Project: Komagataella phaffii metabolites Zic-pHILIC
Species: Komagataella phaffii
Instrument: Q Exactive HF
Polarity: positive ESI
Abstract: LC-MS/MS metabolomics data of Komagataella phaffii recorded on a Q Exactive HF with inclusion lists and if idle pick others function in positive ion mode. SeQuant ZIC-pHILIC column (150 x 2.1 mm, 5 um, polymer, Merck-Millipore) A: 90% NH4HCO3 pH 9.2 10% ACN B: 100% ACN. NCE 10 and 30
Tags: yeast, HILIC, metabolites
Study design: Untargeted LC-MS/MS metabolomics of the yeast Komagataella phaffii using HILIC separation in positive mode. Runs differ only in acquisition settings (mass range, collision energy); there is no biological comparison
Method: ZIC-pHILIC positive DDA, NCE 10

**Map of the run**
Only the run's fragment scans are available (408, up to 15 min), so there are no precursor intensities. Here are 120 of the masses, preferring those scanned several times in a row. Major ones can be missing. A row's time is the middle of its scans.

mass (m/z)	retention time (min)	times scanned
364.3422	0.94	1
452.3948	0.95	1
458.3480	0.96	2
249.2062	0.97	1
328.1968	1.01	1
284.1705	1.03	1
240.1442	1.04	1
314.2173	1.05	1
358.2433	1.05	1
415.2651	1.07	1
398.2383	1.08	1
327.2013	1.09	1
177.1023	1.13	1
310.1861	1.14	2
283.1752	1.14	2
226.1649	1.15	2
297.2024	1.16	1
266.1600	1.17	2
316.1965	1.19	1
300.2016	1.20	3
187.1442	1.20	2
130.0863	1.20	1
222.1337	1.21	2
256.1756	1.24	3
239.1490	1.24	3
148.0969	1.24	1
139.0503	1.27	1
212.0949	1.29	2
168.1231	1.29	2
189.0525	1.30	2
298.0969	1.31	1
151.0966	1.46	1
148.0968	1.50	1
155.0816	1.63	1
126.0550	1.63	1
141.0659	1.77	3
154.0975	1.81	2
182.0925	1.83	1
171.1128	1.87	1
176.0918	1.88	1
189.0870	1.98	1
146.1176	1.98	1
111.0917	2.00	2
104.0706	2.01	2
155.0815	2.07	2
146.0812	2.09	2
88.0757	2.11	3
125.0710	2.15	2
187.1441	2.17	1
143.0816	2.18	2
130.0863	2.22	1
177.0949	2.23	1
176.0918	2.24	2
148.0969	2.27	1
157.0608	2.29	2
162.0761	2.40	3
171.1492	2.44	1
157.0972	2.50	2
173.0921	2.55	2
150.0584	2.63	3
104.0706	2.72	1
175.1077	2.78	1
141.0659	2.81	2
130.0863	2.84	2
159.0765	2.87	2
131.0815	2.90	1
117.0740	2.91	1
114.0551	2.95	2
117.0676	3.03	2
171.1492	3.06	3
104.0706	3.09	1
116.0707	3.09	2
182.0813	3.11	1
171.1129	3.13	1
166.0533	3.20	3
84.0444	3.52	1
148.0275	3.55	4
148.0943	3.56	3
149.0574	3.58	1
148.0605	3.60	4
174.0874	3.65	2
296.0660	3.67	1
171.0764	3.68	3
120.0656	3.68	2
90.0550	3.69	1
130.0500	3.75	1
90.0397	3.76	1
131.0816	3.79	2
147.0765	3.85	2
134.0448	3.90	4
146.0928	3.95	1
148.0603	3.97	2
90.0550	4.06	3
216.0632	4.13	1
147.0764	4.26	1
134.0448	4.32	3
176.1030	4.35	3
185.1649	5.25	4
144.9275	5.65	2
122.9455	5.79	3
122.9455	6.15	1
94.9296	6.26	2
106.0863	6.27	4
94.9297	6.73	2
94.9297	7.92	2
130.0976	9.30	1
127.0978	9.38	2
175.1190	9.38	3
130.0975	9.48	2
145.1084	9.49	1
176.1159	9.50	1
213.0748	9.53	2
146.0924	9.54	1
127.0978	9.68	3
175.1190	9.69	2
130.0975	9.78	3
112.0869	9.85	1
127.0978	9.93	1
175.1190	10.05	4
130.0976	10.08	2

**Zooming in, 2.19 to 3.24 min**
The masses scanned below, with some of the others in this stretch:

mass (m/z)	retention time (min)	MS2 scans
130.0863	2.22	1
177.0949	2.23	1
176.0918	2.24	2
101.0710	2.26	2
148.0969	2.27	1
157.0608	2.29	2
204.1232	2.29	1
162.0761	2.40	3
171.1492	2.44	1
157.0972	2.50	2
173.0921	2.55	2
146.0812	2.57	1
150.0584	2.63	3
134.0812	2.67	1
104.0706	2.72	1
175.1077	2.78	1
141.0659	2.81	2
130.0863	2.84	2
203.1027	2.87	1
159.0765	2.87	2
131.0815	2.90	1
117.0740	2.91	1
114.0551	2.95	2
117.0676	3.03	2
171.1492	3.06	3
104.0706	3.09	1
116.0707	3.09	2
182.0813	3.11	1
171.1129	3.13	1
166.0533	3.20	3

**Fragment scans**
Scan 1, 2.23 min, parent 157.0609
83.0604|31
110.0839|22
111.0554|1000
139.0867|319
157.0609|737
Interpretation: Likely O=C(O)C(O)Cc1c[nH]cn1 (C6H8N2O3, [M+H]+). Confidence 0.75.
Chance of each structure for C6H8N2O3 [M+H]+:
O=C(O)C(O)Cc1c[nH]cn1 (0.75)
not listed (0.25)
Fragment ions:
111.0554 = C5H7N2O+ (loss of CH2O2)
157.0609 = precursor

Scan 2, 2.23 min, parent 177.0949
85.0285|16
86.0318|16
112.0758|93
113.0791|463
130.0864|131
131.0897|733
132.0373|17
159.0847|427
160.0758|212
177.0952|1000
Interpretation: Ion formula C7H14NO4+; adduct and structure open. The selected precursor is its M+1 isotope peak.

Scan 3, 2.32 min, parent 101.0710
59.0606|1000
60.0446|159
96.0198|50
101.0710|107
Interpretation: Ion C4H9N2O+, likely [M+H]+ of C4H8N2O; structure open. Confidence 0.78.
Fragment ions:
59.0606 = C2H7N2+ (loss of C2H2O)
60.0446 = C2H6NO+ (loss of C2H3N)
101.0710 = precursor

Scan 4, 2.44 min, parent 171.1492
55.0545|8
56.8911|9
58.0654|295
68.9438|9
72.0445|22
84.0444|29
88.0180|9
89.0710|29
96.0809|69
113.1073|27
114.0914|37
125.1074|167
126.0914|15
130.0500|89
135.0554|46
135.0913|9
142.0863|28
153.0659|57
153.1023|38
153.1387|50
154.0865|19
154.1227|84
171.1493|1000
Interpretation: Ion C9H19N2O+, likely [M+H]+ of C9H18N2O; structure open. Confidence 0.71.
Fragment ions:
58.0654 = C3H8N+
72.0445 = C3H6NO+ (loss of C6H13N)
84.0444 = C4H6NO+ (loss of C5H13N)
89.0710 = C3H9N2O+ (loss of C6H10)
96.0809 = C6H10N+ (loss of C3H9NO)
113.1073 = C6H13N2+ (loss of C3H6O)
114.0914 = C6H12NO+ (loss of C3H7N)
125.1074 = C7H13N2+ (loss of C2H6O)
126.0914 = C7H12NO+ (loss of C2H7N)
153.1387 = C9H17N2+ (loss of H2O)
154.1227 = C9H16NO+ (loss of NH3)
171.1493 = precursor

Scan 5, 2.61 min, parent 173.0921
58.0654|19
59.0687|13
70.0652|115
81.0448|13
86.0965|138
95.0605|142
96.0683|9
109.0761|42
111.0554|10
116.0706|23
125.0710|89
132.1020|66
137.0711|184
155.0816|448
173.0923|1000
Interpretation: Tentatively 4-(1H-imidazol-5-yl)butane-1,2,3-triol, OCC(O)C(O)Cc1cnc[nH]1 (C7H12N2O3, [M+H]+). Confidence 0.57.
Chance of each structure for C7H12N2O3 [M+H]+:
4-(1H-imidazol-5-yl)butane-1,2,3-triol, OCC(O)C(O)Cc1cnc[nH]1 (0.57)
not listed (0.43)
Fragment ions:
58.0654 = C3H8N+
70.0652 = C4H8N+
86.0965 = C5H12N+ (loss of C2HNO3)
95.0605 = C5H7N2+ (loss of C2H6O3)
109.0761 = C6H9N2+ (loss of CH2O2 + H2O)
116.0706 = C5H10NO2+ (loss of C2H3NO)
125.0710 = C6H9N2O+ (loss of CH4O2)
137.0711 = C7H9N2O+ (loss of 2 H2O)
155.0816 = C7H11N2O2+ (loss of H2O)
173.0923 = precursor

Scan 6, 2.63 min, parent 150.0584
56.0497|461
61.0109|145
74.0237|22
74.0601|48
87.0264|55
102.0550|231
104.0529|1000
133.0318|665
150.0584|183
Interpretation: C5H11NO2S, seen as [M+H]+. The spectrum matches Methionine, CSCCC(N)C(=O)O (MSI level 2).
Fragment ions:
56.0497 = C3H6N+ (loss of C2H6O2S)
61.0109 = C2H5S+ (loss of C3H7NO2)
74.0237 = C2H4NO2+ (loss of C3H8S)
74.0601 = C3H8NO+ (loss of C2H4OS)
87.0264 = C4H7S+ (loss of CH5NO2)
102.0550 = C4H8NO2+ (loss of CH4S)
104.0529 = C4H10NS+ (loss of CH2O2)
133.0318 = C5H9O2S+ (loss of NH3)
150.0584 = precursor

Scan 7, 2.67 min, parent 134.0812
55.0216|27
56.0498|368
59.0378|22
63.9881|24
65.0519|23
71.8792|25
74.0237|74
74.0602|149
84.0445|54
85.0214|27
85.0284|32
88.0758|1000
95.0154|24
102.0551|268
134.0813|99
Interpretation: Likely 2-amino-4-methoxybutanoic acid, COCCC(N)C(=O)O (C5H11NO3, [M+H]+). Confidence 0.71.
Chance of each structure for C5H11NO3 [M+H]+:
2-amino-4-methoxybutanoic acid, COCCC(N)C(=O)O (0.71)
O-methyl-threonine, COC(C)C(N)C(=O)O (0.05)
not listed (0.24)
Fragment ions:
56.0498 = C3H6N+ (loss of C2H6O3)
74.0237 = C2H4NO2+ (loss of C3H8O)
74.0602 = C3H8NO+ (loss of C2H4O2)
84.0445 = C4H6NO+
88.0758 = C4H10NO+ (loss of CH2O2)
102.0551 = C4H8NO2+ (loss of CH4O)
134.0813 = precursor

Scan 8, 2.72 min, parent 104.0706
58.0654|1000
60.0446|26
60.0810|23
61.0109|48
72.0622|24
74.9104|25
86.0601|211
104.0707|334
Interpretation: Ion C4H10NO2+, likely [M+H]+ of C4H9NO2; structure open. Confidence 0.70.
Fragment ions:
58.0654 = C3H8N+ (loss of CH2O2)
86.0601 = C4H8NO+ (loss of H2O)
104.0707 = precursor

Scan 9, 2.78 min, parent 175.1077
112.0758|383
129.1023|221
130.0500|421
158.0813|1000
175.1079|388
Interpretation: Ion formula C7H15N2O3+; adduct and structure open. Confidence 1.00. Likely class: Carboxylic acids and derivatives.
Chance of each structure for C7H14N2O3 [M+H]+:
N-Alpha-Acetyl-Ornithine, CC(=O)NC(CCCN)C(=O)O (0.20)
Glutamine, N-ethyl-, CCNC(CCC(N)=O)C(=O)O (0.03)
not listed (0.77)
Fragment ions:
112.0758 = C6H10NO+ (loss of CH5NO2)
129.1023 = C6H13N2O+ (loss of CH2O2)
130.0500 = C5H8NO3+ (loss of C2H7N)
158.0813 = C7H12NO3+ (loss of NH3)
175.1079 = precursor

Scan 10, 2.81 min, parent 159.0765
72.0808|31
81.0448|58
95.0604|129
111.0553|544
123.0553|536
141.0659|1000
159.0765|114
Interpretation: Likely 1-(1H-imidazol-4-yl)propane-1,2,3-triol, OCC(O)C(O)c1c[nH]cn1 (C6H10N2O3, [M+H]+). Confidence 0.75. Likely class: Azoles.
Chance of each structure for C6H10N2O3 [M+H]+:
1-(1H-imidazol-4-yl)propane-1,2,3-triol, OCC(O)C(O)c1c[nH]cn1 (0.75)
not listed (0.25)
Fragment ions:
81.0448 = C4H5N2+ (loss of C2H6O3)
95.0604 = C5H7N2+ (loss of CH2O2 + H2O)
111.0553 = C5H7N2O+ (loss of CH4O2)
123.0553 = C6H7N2O+ (loss of 2 H2O)
141.0659 = C6H9N2O2+ (loss of H2O)
159.0765 = precursor

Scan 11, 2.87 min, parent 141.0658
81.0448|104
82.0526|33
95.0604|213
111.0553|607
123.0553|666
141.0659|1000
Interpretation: Comes out with scan 10, and the two masses fit one molecule, C6H10N2O3, as [M+H]+ there and [M+H-H2O]+ here. That would make the ion C6H9N2O2+.
Fragment ions:
81.0448 = C4H5N2+ (loss of C2H4O2)
95.0604 = C5H7N2+ (loss of CH2O2)
111.0553 = C5H7N2O+ (loss of CH2O)
123.0553 = C6H7N2O+ (loss of H2O)
141.0659 = precursor

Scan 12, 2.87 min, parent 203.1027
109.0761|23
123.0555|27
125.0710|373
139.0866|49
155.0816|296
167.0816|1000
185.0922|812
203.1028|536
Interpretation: Ion C8H15N2O4+, likely [M+H]+ of C8H14N2O4; structure open. Confidence 0.99.
Chance of each structure for C8H14N2O4 [M+H]+:
Cc1ncc(C(O)C(O)C(O)CO)[nH]1 (in silico) (0.12)
Cn1cnc(C(O)C(O)C(O)CO)c1 (in silico) (0.03)
not listed (0.85)
Fragment ions:
125.0710 = C6H9N2O+ (loss of C2H6O3)
139.0866 = C7H11N2O+ (loss of CH2O2 + H2O)
155.0816 = C7H11N2O2+ (loss of CH4O2)
167.0816 = C8H11N2O2+ (loss of 2 H2O)
185.0922 = C8H13N2O3+ (loss of H2O)
203.1028 = precursor

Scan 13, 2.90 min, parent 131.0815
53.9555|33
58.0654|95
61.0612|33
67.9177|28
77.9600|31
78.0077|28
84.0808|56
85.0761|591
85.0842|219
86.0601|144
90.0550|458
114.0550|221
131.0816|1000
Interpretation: Ion formula C5H11N2O2+; adduct and structure open. Confidence 1.00.
Fragment ions:
58.0654 = C3H8N+ (loss of C2H3NO2)
85.0761 = C4H9N2+ (loss of CH2O2)
86.0601 = C4H8NO+ (loss of CH3NO)
90.0550 = C3H8NO2+ (loss of C2H3N)
114.0550 = C5H8NO2+ (loss of NH3)
131.0816 = precursor

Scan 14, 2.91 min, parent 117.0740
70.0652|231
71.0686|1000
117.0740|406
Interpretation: Ion formula C5H10NO2+; adduct and structure open. The selected precursor is its M+1 isotope peak.

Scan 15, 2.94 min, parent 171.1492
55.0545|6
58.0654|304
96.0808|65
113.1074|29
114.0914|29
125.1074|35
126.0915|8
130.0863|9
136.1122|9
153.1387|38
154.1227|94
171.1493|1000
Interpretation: Ion C9H19N2O+, likely [M+H]+ of C9H18N2O; structure open. Confidence 0.97.
Chance of each structure for C9H18N2O [M+H]+:
CC1(C)CC(=NO)CC(C)(C)N1 (0.38)
not listed (0.62)
Fragment ions:
58.0654 = C3H8N+
96.0808 = C6H10N+ (loss of C3H9NO)
113.1074 = C6H13N2+ (loss of C3H6O)
114.0914 = C6H12NO+ (loss of C3H7N)
125.1074 = C7H13N2+ (loss of C2H6O)
153.1387 = C9H17N2+ (loss of H2O)
154.1227 = C9H16NO+ (loss of NH3)
171.1493 = precursor

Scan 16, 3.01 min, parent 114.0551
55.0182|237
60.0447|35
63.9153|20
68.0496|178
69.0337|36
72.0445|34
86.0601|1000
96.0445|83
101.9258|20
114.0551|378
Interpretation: Ion formula C5H8NO2+; adduct and structure open. Confidence 1.00.
Fragment ions:
55.0182 = C3H3O+ (loss of C2H5NO)
68.0496 = C4H6N+ (loss of CH2O2)
86.0601 = C4H8NO+ (loss of CO)
96.0445 = C5H6NO+ (loss of H2O)
114.0551 = precursor

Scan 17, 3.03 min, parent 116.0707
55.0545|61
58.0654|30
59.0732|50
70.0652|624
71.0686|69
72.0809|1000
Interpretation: Tentatively Proline, O=C(O)C1CCCN1 (C5H9NO2, [M+H]+). Confidence 0.66.
Chance of each structure for C5H9NO2 [M+H]+:
Proline, O=C(O)C1CCCN1 (0.66)
2-imino-3-methylbutanoic acid, CC(C)C(=N)C(=O)O (0.04)
2-(prop-1-enylamino)acetic acid, CC=CNCC(=O)O (0.03)
not listed (0.27)
Fragment ions:
55.0545 = C4H7+ (loss of CH3NO2)
70.0652 = C4H8N+ (loss of CH2O2)
72.0809 = C4H10N+ (loss of CO2)

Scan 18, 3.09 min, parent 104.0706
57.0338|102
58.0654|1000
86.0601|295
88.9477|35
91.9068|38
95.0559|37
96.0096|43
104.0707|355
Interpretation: Tentatively 3-aminoisobutanoic acid, CC(CN)C(=O)O or a related isomer (C4H9NO2, [M+H]+). Confidence 0.58.
Chance of each structure for C4H9NO2 [M+H]+:
3-aminoisobutanoic acid, CC(CN)C(=O)O (0.35)
not listed (0.65)
Fragment ions:
57.0338 = C3H5O+ (loss of CH5NO)
58.0654 = C3H8N+ (loss of CH2O2)
86.0601 = C4H8NO+ (loss of H2O)
104.0707 = precursor

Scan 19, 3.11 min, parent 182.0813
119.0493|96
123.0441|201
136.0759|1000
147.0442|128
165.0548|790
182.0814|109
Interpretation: Putatively Tyrosine (C9H11NO3, [M+H]+): NC(Cc1ccc(O)cc1)C(=O)O.
Fragment ions:
119.0493 = C8H7O+ (loss of CH5NO2)
123.0441 = C7H7O2+ (loss of C2H5NO)
136.0759 = C8H10NO+ (loss of CH2O2)
147.0442 = C9H7O2+ (loss of H2O + NH3)
165.0548 = C9H9O3+ (loss of NH3)
182.0814 = precursor

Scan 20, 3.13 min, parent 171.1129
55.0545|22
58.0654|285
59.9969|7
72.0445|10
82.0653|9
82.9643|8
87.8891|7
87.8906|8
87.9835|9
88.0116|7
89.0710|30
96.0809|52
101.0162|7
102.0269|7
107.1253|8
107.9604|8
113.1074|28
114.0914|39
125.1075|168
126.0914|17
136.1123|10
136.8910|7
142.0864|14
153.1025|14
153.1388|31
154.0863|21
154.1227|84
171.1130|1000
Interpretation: Ion formula C8H15N2O2+; adduct and structure open. Confidence 0.99.
Fragment ions:
55.0545 = C4H7+
58.0654 = C3H8N+
89.0710 = C3H9N2O+ (loss of C5H6O)
96.0809 = C6H10N+ (loss of C2H5NO2)
113.1074 = C6H13N2+ (loss of C2H2O2)
114.0914 = C6H12NO+ (loss of C2H3NO)
125.1075 = C7H13N2+ (loss of CH2O2)
126.0914 = C7H12NO+ (loss of CH3NO)
142.0864 = C7H12NO2+ (loss of CH3N)
153.1025 = C8H13N2O+ (loss of H2O)
154.0863 = C8H12NO2+ (loss of NH3)
171.1130 = precursor

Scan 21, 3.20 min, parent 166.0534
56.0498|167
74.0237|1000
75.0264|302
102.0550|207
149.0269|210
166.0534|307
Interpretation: C5H11NO3S, seen as [M+H]+. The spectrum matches Methionine sulfoxide, CS(=O)CCC(N)C(=O)O (MSI level 2).
Fragment ions:
56.0498 = C3H6N+
74.0237 = C2H4NO2+ (loss of C3H8OS)
102.0550 = C4H8NO2+ (loss of CH4OS)
149.0269 = C5H9O3S+ (loss of NH3)
166.0534 = precursor

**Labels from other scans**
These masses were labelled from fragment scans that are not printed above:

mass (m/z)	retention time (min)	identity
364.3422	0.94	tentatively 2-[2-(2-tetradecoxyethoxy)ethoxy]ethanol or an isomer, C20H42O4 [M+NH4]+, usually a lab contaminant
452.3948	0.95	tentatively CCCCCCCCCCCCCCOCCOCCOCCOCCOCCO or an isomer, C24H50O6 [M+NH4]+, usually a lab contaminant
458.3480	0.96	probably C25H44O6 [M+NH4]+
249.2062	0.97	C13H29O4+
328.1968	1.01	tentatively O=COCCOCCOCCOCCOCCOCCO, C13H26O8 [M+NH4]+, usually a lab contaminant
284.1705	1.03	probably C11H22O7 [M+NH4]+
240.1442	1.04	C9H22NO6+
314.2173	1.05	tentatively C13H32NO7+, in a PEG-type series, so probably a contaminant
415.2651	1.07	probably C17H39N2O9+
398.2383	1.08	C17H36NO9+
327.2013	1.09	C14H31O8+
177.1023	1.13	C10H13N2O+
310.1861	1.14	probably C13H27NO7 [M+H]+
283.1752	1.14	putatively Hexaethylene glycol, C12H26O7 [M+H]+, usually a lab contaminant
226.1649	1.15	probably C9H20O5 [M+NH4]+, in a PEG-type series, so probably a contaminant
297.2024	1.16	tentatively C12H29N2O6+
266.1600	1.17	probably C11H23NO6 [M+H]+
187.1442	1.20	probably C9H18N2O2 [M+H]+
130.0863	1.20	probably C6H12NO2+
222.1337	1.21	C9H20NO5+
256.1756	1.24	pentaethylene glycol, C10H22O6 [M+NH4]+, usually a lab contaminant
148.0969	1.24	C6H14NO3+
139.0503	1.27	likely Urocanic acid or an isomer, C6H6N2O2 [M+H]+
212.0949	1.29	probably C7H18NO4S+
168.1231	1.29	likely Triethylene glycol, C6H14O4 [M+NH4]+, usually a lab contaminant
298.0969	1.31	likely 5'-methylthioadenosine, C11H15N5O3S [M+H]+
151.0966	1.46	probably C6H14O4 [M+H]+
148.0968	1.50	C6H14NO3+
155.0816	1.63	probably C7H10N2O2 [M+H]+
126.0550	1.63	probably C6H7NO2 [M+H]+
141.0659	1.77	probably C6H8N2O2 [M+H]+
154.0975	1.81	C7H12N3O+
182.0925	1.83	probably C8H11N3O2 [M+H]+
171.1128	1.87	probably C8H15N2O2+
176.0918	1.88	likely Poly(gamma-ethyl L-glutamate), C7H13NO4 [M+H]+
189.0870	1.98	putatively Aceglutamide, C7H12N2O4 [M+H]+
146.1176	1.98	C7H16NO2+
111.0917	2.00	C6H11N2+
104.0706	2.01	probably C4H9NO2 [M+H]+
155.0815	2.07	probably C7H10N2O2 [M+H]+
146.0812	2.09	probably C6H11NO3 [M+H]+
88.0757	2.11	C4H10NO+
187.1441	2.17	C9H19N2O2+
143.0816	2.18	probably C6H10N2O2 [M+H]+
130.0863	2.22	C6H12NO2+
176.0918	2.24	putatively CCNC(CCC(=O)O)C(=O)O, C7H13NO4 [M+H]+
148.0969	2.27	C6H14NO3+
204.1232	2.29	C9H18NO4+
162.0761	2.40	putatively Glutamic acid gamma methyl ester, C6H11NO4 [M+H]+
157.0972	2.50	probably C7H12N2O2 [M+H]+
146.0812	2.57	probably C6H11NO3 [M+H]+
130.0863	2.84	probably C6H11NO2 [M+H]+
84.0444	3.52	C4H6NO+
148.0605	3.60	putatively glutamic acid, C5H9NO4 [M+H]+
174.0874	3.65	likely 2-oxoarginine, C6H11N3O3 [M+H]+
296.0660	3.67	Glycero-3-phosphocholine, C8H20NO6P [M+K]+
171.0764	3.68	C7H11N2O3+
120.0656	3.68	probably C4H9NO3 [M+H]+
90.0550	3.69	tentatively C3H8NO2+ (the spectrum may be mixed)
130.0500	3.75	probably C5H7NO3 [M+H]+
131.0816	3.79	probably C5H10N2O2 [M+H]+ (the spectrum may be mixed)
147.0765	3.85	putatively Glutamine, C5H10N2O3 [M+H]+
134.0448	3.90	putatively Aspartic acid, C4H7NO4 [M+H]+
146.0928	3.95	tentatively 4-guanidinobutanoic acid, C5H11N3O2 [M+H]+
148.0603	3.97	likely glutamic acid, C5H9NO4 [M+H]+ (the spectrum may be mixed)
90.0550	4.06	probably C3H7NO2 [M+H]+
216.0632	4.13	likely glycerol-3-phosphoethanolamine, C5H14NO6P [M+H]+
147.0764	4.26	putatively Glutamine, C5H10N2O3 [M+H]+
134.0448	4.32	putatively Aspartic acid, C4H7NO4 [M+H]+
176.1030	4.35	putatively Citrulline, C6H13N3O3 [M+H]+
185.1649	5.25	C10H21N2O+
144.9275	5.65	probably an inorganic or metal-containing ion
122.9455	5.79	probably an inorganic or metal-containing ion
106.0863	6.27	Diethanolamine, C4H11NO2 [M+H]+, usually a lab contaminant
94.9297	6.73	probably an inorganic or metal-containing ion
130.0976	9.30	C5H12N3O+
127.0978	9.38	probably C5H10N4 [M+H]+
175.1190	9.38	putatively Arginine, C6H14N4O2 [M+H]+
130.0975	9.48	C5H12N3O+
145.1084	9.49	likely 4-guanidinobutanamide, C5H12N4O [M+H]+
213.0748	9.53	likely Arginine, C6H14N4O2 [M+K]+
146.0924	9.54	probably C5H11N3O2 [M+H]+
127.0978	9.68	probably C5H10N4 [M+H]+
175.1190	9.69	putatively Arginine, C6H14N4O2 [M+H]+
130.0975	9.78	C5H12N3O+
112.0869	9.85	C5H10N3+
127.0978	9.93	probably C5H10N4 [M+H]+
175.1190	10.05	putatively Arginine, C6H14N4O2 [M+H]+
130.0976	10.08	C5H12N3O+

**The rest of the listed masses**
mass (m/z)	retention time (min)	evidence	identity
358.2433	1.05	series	likely an ethoxylated polymer, one of a series 44.026 Da apart in neutral mass
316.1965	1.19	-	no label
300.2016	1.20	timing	probably [M+NH4]+ of the molecule that gives 283.1752 (putatively Hexaethylene glycol), usually a lab contaminant
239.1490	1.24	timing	probably [M+H]+ of the molecule that gives 256.1756 (pentaethylene glycol), usually a lab contaminant
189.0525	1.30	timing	probably [M+K]+ of the molecule that gives 168.1231 (likely Triethylene glycol), usually a lab contaminant
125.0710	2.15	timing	probably [M+H-H2O]+ of the molecule that gives 143.0816 (C6H10N2O2)
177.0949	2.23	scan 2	perhaps an isotope peak of C7H14NO4+
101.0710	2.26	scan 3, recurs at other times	probably C4H8N2O [M+H]+ (perhaps background, or a peak's tail)
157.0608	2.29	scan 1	likely O=C(O)C(O)Cc1c[nH]cn1, C6H8N2O3 [M+H]+
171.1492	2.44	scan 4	probably C9H18N2O [M+H]+
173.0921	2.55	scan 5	tentatively 4-(1H-imidazol-5-yl)butane-1,2,3-triol, C7H12N2O3 [M+H]+
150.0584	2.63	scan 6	putatively Methionine, C5H11NO2S [M+H]+
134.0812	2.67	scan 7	likely 2-amino-4-methoxybutanoic acid, C5H11NO3 [M+H]+
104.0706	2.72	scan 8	probably C4H9NO2 [M+H]+
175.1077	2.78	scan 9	C7H15N2O3+
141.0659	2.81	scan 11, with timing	probably [M+H-H2O]+ of the molecule that gives 159.0765 (likely 1-(1H-imidazol-4-yl)propane-1,2,3-triol)
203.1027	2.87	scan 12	probably C8H14N2O4 [M+H]+
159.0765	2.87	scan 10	likely 1-(1H-imidazol-4-yl)propane-1,2,3-triol, C6H10N2O3 [M+H]+
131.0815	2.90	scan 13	C5H11N2O2+
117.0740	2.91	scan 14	perhaps an isotope peak of C5H10NO2+
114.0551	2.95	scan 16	C5H8NO2+
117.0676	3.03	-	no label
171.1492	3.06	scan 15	probably C9H18N2O [M+H]+
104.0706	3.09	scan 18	tentatively 3-aminoisobutanoic acid or an isomer, C4H9NO2 [M+H]+
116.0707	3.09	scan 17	tentatively Proline, C5H9NO2 [M+H]+
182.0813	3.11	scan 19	putatively Tyrosine, C9H11NO3 [M+H]+
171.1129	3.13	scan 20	C8H15N2O2+
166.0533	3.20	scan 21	putatively Methionine sulfoxide, C5H11NO3S [M+H]+
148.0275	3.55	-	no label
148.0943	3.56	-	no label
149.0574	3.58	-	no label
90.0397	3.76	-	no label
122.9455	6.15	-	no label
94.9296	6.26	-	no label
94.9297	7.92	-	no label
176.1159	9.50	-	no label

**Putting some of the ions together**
- At 1.14 min, 2 masses probably come from one molecule, putatively Hexaethylene glycol (C12H26O7), usually a lab contaminant: 283.1752 [M+H]+ and 300.2016 [M+NH4]+.
- At 1.24 min, 2 masses probably come from one molecule, pentaethylene glycol (C10H22O6), usually a lab contaminant: 256.1756 [M+NH4]+ and 239.1490 [M+H]+.
- At 1.29 min, 2 masses probably come from one molecule, likely Triethylene glycol (C6H14O4), usually a lab contaminant: 168.1231 [M+NH4]+ and 189.0525 [M+K]+.
- At 2.18 min, 2 masses probably come from one molecule, C6H10N2O2: 143.0816 [M+H]+ and 125.0710 [M+H-H2O]+.
- At 2.87 min, 2 masses probably come from one molecule, likely 1-(1H-imidazol-4-yl)propane-1,2,3-triol (C6H10N2O3): 159.0765 [M+H]+ and 141.0659 [M+H-H2O]+.